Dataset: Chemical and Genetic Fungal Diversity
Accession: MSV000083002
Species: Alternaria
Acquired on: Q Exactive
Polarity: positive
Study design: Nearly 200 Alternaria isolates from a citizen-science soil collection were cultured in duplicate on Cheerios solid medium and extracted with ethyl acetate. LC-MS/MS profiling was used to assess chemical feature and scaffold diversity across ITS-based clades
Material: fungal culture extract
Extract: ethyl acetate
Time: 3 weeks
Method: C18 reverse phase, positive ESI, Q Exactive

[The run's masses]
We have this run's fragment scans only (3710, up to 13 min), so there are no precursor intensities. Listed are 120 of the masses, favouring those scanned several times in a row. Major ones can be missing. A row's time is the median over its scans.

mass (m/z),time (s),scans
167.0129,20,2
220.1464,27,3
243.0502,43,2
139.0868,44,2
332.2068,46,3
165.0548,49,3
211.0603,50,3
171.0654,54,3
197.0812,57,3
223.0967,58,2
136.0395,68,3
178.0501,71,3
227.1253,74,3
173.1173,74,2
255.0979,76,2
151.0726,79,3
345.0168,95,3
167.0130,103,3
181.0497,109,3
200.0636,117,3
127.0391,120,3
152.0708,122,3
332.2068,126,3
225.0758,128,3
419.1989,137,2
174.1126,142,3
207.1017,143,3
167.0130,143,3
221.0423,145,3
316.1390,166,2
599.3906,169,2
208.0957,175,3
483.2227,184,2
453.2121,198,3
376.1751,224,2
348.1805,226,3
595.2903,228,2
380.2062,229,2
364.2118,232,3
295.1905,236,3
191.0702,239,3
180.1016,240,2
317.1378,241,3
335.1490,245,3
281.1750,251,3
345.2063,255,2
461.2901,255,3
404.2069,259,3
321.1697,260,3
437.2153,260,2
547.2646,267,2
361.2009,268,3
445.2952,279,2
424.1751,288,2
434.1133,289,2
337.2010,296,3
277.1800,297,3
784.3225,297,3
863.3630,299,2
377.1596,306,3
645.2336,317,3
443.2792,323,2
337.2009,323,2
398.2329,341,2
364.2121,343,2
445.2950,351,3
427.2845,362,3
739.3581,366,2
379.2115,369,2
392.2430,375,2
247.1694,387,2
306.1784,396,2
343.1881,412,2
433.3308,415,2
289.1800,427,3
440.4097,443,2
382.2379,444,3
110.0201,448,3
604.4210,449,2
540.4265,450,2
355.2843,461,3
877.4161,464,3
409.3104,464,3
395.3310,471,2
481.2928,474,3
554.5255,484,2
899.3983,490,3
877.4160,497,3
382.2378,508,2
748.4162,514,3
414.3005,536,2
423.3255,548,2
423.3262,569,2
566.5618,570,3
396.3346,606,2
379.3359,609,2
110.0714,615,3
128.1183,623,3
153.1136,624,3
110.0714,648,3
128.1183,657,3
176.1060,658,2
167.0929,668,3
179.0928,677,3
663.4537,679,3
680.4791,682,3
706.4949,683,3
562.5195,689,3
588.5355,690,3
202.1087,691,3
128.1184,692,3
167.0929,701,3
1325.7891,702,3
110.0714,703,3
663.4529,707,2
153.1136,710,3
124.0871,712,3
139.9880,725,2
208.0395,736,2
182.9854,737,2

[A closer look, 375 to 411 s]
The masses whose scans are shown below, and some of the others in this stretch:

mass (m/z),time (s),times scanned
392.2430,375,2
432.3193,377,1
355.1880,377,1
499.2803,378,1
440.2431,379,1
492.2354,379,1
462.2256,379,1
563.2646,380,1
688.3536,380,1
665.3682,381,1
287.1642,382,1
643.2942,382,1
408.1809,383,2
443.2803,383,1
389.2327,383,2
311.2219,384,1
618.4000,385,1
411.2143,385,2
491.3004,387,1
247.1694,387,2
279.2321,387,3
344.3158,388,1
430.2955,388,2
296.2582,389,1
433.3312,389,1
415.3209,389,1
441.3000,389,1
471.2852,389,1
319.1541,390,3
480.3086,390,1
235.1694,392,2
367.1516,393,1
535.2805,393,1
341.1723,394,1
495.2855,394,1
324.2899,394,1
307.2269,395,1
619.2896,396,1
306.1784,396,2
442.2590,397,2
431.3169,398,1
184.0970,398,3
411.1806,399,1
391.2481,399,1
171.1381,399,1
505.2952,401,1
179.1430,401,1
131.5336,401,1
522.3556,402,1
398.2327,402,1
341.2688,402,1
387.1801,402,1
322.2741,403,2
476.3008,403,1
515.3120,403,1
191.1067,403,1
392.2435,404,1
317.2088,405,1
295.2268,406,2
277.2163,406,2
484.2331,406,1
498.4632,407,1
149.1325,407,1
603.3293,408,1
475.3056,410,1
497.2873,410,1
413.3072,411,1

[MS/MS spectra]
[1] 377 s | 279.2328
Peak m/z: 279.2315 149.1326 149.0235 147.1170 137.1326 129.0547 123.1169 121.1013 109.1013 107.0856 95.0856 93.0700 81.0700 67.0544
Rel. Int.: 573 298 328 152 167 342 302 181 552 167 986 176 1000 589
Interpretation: The ion is C18H31O2+. Confidence 1.00. Class: Fatty Acyls.
Peak formulas, by exact mass: 67.0544 = C5H7+; 81.0700 = C6H9+; 93.0700 = C7H9+; 95.0856 = C7H11+; 107.0856 = C8H11+; 109.1013 = C8H13+; 121.1013 = C9H13+; 123.1169 = C9H15+; 137.1326 = C10H17+; 147.1170 = C11H15+; 149.1326 = C11H17+; 279.2315 = precursor

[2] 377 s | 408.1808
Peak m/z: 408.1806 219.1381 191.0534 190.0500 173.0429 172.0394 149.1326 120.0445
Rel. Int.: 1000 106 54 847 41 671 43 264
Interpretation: Tentative composition C24H26NO5+. Confidence 0.76.
Peak formulas, by exact mass: 120.0445 = C7H6NO+; 149.1326 = C11H17+; 172.0394 = C10H6NO2+; 190.0500 = C10H8NO3+; 219.1381 = C14H19O2+; 408.1806 = precursor

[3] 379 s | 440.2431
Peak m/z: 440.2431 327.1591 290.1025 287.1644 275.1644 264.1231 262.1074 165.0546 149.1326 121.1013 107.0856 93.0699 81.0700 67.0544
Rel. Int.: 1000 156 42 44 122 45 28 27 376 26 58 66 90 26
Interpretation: Tentative composition C26H34NO5+. Confidence 0.65.
Peak formulas, by exact mass: 67.0544 = C5H7+; 81.0700 = C6H9+; 93.0699 = C7H9+; 107.0856 = C8H11+; 121.1013 = C9H13+; 149.1326 = C11H17+; 165.0546 = C9H9O3+; 262.1074 = C14H16NO4+; 264.1231 = C14H18NO4+; 275.1644 = C17H23O3+; 287.1644 = C18H23O3+; 290.1025 = C15H16NO5+; 327.1591 = C20H23O4+; 440.2431 = precursor

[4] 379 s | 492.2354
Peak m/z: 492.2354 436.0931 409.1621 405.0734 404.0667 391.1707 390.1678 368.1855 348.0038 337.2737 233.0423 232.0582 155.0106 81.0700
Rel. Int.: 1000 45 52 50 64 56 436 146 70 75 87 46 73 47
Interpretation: By mass alone: 81.0700 C6H9+.

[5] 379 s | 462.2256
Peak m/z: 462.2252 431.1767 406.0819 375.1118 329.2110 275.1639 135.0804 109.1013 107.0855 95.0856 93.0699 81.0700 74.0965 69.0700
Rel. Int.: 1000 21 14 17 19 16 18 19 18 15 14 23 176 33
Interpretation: Ranked ion formulas (unconfirmed): C21H37NO8P+, score 0.53. The first would be C21H36NO8P as [M+H]+. Under C21H37NO8P+: assigned product ions: 275.1639 C17H23O3+, 135.0804 C9H11O+, 109.1013 C8H13+, 107.0855 C8H11+, 95.0856 C7H11+, 93.0699 C7H9+, 81.0700 C6H9+, 74.0965 C4H12N+, 69.0700 C5H9+.

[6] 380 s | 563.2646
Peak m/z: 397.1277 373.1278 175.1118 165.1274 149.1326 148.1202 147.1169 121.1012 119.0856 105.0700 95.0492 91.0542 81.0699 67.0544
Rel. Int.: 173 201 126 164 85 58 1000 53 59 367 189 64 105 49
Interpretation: Ranked ion formulas (unconfirmed): C33H39O8+, score 0.86. Under C33H39O8+: assigned product ions: 397.1277 C22H21O7+, 373.1278 C20H21O7+, 175.1118 C12H15O+, 165.1274 C11H17O+, 149.1326 C11H17+, 147.1169 C11H15+, 121.1012 C9H13+, 119.0856 C9H11+, 105.0700 C8H9+, 95.0492 C6H7O+, 91.0542 C7H7+, 81.0699 C6H9+, 67.0544 C5H7+.

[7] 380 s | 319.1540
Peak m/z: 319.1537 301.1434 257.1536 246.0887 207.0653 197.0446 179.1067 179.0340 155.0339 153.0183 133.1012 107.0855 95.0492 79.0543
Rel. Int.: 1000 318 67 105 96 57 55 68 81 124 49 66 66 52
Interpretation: The ion is C18H23O5+. Confidence 1.00.
Peak formulas, by exact mass: 79.0543 = C6H7+; 95.0492 = C6H7O+; 107.0855 = C8H11+; 133.1012 = C10H13+; 153.0183 = C7H5O4+; 155.0339 = C7H7O4+; 179.0340 = C9H7O4+; 179.1067 = C11H15O2+; 197.0446 = C9H9O5+; 207.0653 = C11H11O4+; 246.0887 = C14H14O4+•; 257.1536 = C17H21O2+; 301.1434 = C18H21O4+; 319.1537 = precursor

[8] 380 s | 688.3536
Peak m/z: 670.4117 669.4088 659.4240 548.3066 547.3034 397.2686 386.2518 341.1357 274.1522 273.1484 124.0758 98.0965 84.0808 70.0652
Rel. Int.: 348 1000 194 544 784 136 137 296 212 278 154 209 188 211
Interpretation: By mass alone: 124.0758 C7H10NO+, 98.0965 C6H12N+, 84.0808 C5H10N+, 70.0652 C4H8N+. Commonly read as 84.0808 (lysine or pipecolate immonium), 70.0652 (proline immonium), though other structures fit.

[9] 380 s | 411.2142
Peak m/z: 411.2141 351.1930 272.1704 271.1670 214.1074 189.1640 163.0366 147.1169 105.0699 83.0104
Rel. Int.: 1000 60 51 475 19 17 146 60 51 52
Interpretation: Ion C23H32NaO5+, likely [M+Na]+ of C23H32O5; structure open. Confidence 0.93.
Peak formulas, by exact mass: 83.0104 = C2H4NaO2+; 105.0699 = C8H9+; 147.1169 = C11H15+; 163.0366 = C7H8NaO3+; 271.1670 = C16H24NaO2+; 351.1930 = C21H28NaO3+; 411.2141 = precursor
Structure candidates for C23H32O5 [M+Na]+, most likely first: Tricycloalternarene b, CC(=O)OCC(C)=CCCC(C)C1=CCC2(C)OC3=C(CC12)C(=O)C(O)CC3: 0.11; none of these: 0.89

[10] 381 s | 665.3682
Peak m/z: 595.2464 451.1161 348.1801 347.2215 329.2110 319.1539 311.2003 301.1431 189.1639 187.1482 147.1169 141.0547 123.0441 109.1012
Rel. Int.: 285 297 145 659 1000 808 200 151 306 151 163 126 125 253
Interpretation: By mass alone: 147.1169 C11H15+, 141.0547 C7H9O3+, 123.0441 C7H7O2+, 109.1012 C8H13+.

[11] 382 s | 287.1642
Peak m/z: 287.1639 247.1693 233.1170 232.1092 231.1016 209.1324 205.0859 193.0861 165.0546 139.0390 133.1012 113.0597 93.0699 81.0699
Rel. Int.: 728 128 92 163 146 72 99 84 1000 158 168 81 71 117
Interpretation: The ion is C18H23O3+. Possibly formed in the source. Confidence 0.99.
Peak formulas, by exact mass: 81.0699 = C6H9+; 93.0699 = C7H9+; 113.0597 = C6H9O2+; 133.1012 = C10H13+; 139.0390 = C7H7O3+; 165.0546 = C9H9O3+; 193.0861 = C11H13O3+; 205.0859 = C12H13O3+; 209.1324 = C16H17+; 231.1016 = C14H15O3+; 232.1092 = C14H16O3+•; 233.1170 = C14H17O3+; 287.1639 = precursor

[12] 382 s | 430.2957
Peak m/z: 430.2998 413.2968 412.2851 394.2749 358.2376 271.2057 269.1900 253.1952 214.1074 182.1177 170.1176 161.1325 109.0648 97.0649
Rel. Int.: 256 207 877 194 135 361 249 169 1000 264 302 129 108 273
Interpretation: Level 3: C26H39NO4 | [M+H]+ | CCC(C)c1c(O)c(C(=O)C2C3C(C)CC(C)CC3C=CC2C2(C)OC2C)c(O)n1C or isomer.
Peak formulas, by exact mass: 97.0649 = C6H9O+; 161.1325 = C12H17+; 170.1176 = C9H16NO2+; 182.1177 = C10H16NO2+; 214.1074 = C10H16NO4+; 358.2376 = C22H32NO3+; 394.2749 = C26H36NO2+; 412.2851 = C26H38NO3+; 430.2998 = precursor

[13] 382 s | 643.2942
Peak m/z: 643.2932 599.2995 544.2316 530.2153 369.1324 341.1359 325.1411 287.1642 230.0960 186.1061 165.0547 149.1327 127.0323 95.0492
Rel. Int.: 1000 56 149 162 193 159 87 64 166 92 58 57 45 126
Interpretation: By mass alone: 149.1327 C11H17+, 95.0492 C6H7O+.

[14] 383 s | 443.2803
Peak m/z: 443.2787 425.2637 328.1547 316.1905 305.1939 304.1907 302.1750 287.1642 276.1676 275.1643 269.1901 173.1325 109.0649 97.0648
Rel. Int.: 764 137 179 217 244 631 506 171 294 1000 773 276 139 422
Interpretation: Tentative composition C27H39O5+. This scan alone may not settle the call. Confidence 0.71.
Peak formulas, by exact mass: 97.0648 = C6H9O+; 109.0649 = C7H9O+; 173.1325 = C13H17+; 269.1901 = C19H25O+; 275.1643 = C17H23O3+; 287.1642 = C18H23O3+; 443.2787 = precursor

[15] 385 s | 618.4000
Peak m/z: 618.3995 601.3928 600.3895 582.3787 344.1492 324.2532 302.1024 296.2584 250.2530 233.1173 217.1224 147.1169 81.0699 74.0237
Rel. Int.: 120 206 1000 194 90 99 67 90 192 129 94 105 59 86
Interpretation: Tentative composition C35H56NO8+. Confidence 0.82.
Peak formulas, by exact mass: 74.0237 = C2H4NO2+; 81.0699 = C6H9+; 147.1169 = C11H15+; 217.1224 = C14H17O2+; 233.1173 = C14H17O3+; 250.2530 = C17H32N+; 296.2584 = C18H34NO2+; 302.1024 = C16H16NO5+; 324.2532 = C19H34NO3+; 344.1492 = C19H22NO5+; 582.3787 = C35H52NO6+; 600.3895 = C35H54NO7+; 618.3995 = precursor

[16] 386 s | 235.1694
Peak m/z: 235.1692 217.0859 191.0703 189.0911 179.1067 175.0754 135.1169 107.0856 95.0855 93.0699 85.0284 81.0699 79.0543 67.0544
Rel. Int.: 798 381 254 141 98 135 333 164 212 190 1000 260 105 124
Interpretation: The ion is C15H23O2+. Confidence 1.00.
Peak formulas, by exact mass: 67.0544 = C5H7+; 79.0543 = C6H7+; 81.0699 = C6H9+; 85.0284 = C4H5O2+; 93.0699 = C7H9+; 95.0855 = C7H11+; 107.0856 = C8H11+; 135.1169 = C10H15+; 179.1067 = C11H15O2+; 235.1692 = precursor

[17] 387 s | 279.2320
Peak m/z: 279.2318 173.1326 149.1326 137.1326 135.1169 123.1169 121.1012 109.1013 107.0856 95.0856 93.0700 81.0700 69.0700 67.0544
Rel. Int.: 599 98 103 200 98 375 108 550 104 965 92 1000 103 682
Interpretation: The ion is C18H31O2+. Confidence 1.00. Class: Fatty Acyls.
Peak formulas, by exact mass: 67.0544 = C5H7+; 69.0700 = C5H9+; 81.0700 = C6H9+; 93.0700 = C7H9+; 95.0856 = C7H11+; 107.0856 = C8H11+; 109.1013 = C8H13+; 121.1012 = C9H13+; 123.1169 = C9H15+; 135.1169 = C10H15+; 137.1326 = C10H17+; 149.1326 = C11H17+; 279.2318 = precursor

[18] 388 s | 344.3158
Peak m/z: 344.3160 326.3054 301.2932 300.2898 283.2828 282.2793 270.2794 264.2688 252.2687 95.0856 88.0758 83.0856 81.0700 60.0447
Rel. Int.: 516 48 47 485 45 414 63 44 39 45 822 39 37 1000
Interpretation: Ion C20H42NO3+, likely [M+H]+ of C20H41NO3; structure open. Confidence 0.70.
Peak formulas, by exact mass: 60.0447 = C2H6NO+; 88.0758 = C4H10NO+; 95.0856 = C7H11+; 264.2688 = C18H34N+; 270.2794 = C17H36NO+; 282.2793 = C18H36NO+; 300.2898 = C18H38NO2+; 326.3054 = C20H40NO2+; 344.3160 = precursor
Structure candidates for C20H41NO3 [M+H]+, most likely first: 4-(hydroxymethyl)-2-methyl-6-tetradecyl-1,3-oxazinan-5-ol, CCCCCCCCCCCCCCC1OC(C)NC(CO)C1O: 0.39; none of these: 0.61

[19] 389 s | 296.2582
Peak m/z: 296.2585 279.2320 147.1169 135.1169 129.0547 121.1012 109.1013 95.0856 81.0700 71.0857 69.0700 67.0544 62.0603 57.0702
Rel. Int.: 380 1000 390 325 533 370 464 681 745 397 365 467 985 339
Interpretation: NAE 16:2, C18H33NO2, [M+H]+; N-acylethanolamine by its class-specific fragments.
Peak formulas, by exact mass: 57.0702 = C4H9+; 62.0603 = C2H8NO+; 67.0544 = C5H7+; 69.0700 = C5H9+; 71.0857 = C5H11+; 81.0700 = C6H9+; 95.0856 = C7H11+; 109.1013 = C8H13+; 121.1012 = C9H13+; 135.1169 = C10H15+; 147.1169 = C11H15+; 279.2320 = C18H31O2+; 296.2585 = precursor

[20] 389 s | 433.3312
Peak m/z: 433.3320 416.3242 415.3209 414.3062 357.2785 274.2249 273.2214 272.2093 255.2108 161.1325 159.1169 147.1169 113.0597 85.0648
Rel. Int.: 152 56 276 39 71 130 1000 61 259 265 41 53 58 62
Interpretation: Ion C27H45O4+, likely [M+H]+ of C27H44O4; structure open. Confidence 0.96.
Peak formulas, by exact mass: 85.0648 = C5H9O+; 113.0597 = C6H9O2+; 147.1169 = C11H15+; 159.1169 = C12H15+; 161.1325 = C12H17+; 255.2108 = C19H27+; 273.2214 = C19H29O+; 357.2785 = C24H37O2+; 415.3209 = C27H43O3+; 433.3320 = precursor

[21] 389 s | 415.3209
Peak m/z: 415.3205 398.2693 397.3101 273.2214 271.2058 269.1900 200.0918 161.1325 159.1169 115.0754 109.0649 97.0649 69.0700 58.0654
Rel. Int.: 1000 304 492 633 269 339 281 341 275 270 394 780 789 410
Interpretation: The ion is C27H43O3+. Confidence 1.00. Class: Steroids and steroid derivatives.
Peak formulas, by exact mass: 69.0700 = C5H9+; 97.0649 = C6H9O+; 109.0649 = C7H9O+; 115.0754 = C6H11O2+; 159.1169 = C12H15+; 161.1325 = C12H17+; 269.1900 = C19H25O+; 271.2058 = C19H27O+; 273.2214 = C19H29O+; 397.3101 = C27H41O2+; 415.3205 = precursor

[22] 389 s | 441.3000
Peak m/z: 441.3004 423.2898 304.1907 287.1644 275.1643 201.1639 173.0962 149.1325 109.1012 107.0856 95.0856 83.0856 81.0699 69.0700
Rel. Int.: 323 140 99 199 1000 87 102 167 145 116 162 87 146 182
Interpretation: Tentative composition C28H41O4+. Confidence 0.79.
Peak formulas, by exact mass: 69.0700 = C5H9+; 81.0699 = C6H9+; 83.0856 = C6H11+; 95.0856 = C7H11+; 107.0856 = C8H11+; 109.1012 = C8H13+; 149.1325 = C11H17+; 173.0962 = C12H13O+; 201.1639 = C15H21+; 275.1643 = C17H23O3+; 287.1644 = C18H23O3+; 423.2898 = C28H39O3+; 441.3004 = precursor

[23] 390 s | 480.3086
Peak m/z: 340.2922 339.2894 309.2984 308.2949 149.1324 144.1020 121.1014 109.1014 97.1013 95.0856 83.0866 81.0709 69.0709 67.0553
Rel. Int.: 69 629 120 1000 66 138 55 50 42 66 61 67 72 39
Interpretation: Fragments are those of a lysophosphatidylethanolamine. Mass fits LPE 18:1, C23H46NO7P, as [M+H]+. Double-bond position and branching are not determined.
Peak formulas, by exact mass: 69.0709 = C5H9+; 81.0709 = C6H9+; 83.0866 = C6H11+; 95.0856 = C7H11+; 97.1013 = C7H13+; 109.1014 = C8H13+; 121.1014 = C9H13+; 144.1020 = C7H14NO2+; 149.1324 = C11H17+; 308.2949 = C20H38NO+; 339.2894 = C21H39O3+

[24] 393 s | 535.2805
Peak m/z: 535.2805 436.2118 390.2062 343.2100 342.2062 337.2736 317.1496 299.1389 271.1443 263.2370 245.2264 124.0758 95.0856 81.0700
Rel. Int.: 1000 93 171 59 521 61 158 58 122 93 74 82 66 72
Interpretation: Tentative composition C31H39N2O6+. Confidence 0.82.
Peak formulas, by exact mass: 81.0700 = C6H9+; 95.0856 = C7H11+; 124.0758 = C7H10NO+; 245.2264 = C18H29+; 263.2370 = C18H31O+; 271.1443 = C16H19N2O2+; 299.1389 = C17H19N2O3+; 317.1496 = C17H21N2O4+; 342.2062 = C21H28NO3+; 390.2062 = C25H28NO3+; 436.2118 = C26H30NO5+; 535.2805 = precursor

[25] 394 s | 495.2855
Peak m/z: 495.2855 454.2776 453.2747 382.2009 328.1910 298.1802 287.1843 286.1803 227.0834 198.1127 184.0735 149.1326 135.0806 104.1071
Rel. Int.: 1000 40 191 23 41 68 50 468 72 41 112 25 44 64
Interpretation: The ion is C29H39N2O5+. Confidence 0.94.
Peak formulas, by exact mass: 104.1071 = C5H14NO+; 135.0806 = C9H11O+; 149.1326 = C11H17+; 198.1127 = C10H16NO3+; 286.1803 = C18H24NO2+; 298.1802 = C19H24NO2+; 328.1910 = C20H26NO3+; 382.2009 = C23H28NO4+; 453.2747 = C27H37N2O4+; 495.2855 = precursor

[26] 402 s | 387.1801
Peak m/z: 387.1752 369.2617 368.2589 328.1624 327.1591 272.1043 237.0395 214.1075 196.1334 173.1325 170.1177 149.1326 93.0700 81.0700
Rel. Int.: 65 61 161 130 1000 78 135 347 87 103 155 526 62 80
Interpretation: Tentative composition C22H27O6+. Confidence 0.82.
Peak formulas, by exact mass: 81.0700 = C6H9+; 93.0700 = C7H9+; 149.1326 = C11H17+; 173.1325 = C13H17+; 237.0395 = C11H9O6+; 327.1591 = C20H23O4+

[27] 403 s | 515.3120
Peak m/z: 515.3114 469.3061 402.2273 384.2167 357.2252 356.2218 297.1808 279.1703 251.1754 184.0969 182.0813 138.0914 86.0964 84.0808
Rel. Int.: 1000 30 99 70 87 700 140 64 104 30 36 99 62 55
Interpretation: Tentative composition C29H43N2O6+. Confidence 0.82.
Peak formulas, by exact mass: 84.0808 = C5H10N+; 86.0964 = C5H12N+; 138.0914 = C8H12NO+; 182.0813 = C9H12NO3+; 184.0969 = C9H14NO3+; 251.1754 = C14H23N2O2+; 279.1703 = C15H23N2O3+; 297.1808 = C15H25N2O4+; 356.2218 = C22H30NO3+; 384.2167 = C23H30NO4+; 402.2273 = C23H32NO5+; 469.3061 = C28H41N2O4+; 515.3114 = precursor

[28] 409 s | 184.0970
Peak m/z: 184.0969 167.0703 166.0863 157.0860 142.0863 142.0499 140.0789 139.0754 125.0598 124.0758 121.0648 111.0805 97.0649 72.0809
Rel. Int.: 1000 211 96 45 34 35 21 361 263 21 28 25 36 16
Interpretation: Ion C9H14NO3+, likely [M+H]+ of C9H13NO3; structure open. Confidence 0.93.
Peak formulas, by exact mass: 72.0809 = C4H10N+; 97.0649 = C6H9O+; 111.0805 = C7H11O+; 121.0648 = C8H9O+; 124.0758 = C7H10NO+; 125.0598 = C7H9O2+; 139.0754 = C8H11O2+; 142.0499 = C6H8NO3+; 142.0863 = C7H12NO2+; 157.0860 = C8H13O3+; 166.0863 = C9H12NO2+; 167.0703 = C9H11O3+; 184.0969 = precursor
Structure candidates for C9H13NO3 [M+H]+, most likely first: 3-Aipta, CC(=O)C1=C(O)C(C(C)C)NC1=O: 0.15; none of these: 0.85

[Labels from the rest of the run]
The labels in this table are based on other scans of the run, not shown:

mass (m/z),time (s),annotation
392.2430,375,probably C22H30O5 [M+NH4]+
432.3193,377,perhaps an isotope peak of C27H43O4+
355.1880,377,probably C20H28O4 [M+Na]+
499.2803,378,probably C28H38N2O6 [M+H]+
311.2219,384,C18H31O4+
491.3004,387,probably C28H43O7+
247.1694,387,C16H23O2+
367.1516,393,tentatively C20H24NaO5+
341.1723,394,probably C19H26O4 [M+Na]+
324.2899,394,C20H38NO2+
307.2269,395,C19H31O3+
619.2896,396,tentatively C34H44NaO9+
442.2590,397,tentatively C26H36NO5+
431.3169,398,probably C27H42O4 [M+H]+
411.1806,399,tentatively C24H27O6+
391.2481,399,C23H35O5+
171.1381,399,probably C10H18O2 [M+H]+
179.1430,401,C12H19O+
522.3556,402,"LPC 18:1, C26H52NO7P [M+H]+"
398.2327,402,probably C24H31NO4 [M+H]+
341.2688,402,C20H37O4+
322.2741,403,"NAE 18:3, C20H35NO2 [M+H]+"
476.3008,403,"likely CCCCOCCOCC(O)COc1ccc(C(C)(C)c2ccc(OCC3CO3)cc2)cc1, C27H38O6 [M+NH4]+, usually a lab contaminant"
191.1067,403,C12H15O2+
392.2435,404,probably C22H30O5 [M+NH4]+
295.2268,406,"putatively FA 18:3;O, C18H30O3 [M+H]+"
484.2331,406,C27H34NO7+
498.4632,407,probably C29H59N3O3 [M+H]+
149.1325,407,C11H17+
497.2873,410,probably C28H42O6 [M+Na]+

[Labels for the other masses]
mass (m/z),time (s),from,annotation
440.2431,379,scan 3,tentatively C26H34NO5+
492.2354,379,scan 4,no label
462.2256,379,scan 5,no label
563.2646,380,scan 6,no label
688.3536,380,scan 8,no label
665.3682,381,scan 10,no label
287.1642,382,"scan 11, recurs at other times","C18H23O3+ (perhaps background, or a peak's tail)"
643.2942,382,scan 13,no label
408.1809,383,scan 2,tentatively C24H26NO5+
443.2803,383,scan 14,tentatively C27H39O5+
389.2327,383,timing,probably [M+H]+ of the molecule that gives 411.2143 (C23H32O5)
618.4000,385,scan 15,tentatively C35H56NO8+
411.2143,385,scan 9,probably C23H32O5 [M+Na]+
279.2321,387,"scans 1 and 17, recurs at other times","C18H31O2+ (perhaps background, or a peak's tail)"
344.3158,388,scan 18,probably C20H41NO3 [M+H]+
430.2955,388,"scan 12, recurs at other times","tentatively CCC(C)c1c(O)c(C(=O)C2C3C(C)CC(C)CC3C=CC2C2(C)OC2C)c(O)n1C or an isomer, C26H39NO4 [M+H]+ (perhaps background, or a peak's tail)"
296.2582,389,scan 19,"NAE 16:2, C18H33NO2 [M+H]+"
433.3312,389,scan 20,probably C27H44O4 [M+H]+
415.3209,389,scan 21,C27H43O3+
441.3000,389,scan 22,tentatively C28H41O4+
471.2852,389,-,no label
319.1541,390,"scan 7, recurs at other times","C18H23O5+ (perhaps background, or a peak's tail)"
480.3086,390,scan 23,"LPE 18:1, C23H46NO7P [M+H]+"
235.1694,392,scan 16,C15H23O2+
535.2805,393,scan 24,tentatively C31H39N2O6+
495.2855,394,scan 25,C29H39N2O5+
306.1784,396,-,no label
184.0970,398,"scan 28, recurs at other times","probably C9H13NO3 [M+H]+ (perhaps background, or a peak's tail)"
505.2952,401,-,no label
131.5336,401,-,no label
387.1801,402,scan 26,tentatively C22H27O6+
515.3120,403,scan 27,tentatively C29H43N2O6+
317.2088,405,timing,probably [M+Na]+ of the molecule that gives 295.2268 (putatively FA 18:3;O)
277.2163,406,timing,probably [M+H-H2O]+ of the molecule that gives 295.2268 (putatively FA 18:3;O)
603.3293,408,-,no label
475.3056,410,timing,probably [M+H]+ of the molecule that gives 497.2873 (C28H42O6)
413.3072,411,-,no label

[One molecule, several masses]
- At 385 s, 2 masses probably come from one molecule, C23H32O5: 411.2143 [M+Na]+ and 389.2327 [M+H]+.
- At 406 s, 3 masses probably come from one molecule, putatively FA 18:3;O (C18H30O3): 295.2268 [M+H]+, 317.2088 [M+Na]+ and 277.2163 [M+H-H2O]+.
- At 410 s, 2 masses probably come from one molecule, C28H42O6: 497.2873 [M+Na]+ and 475.3056 [M+H]+.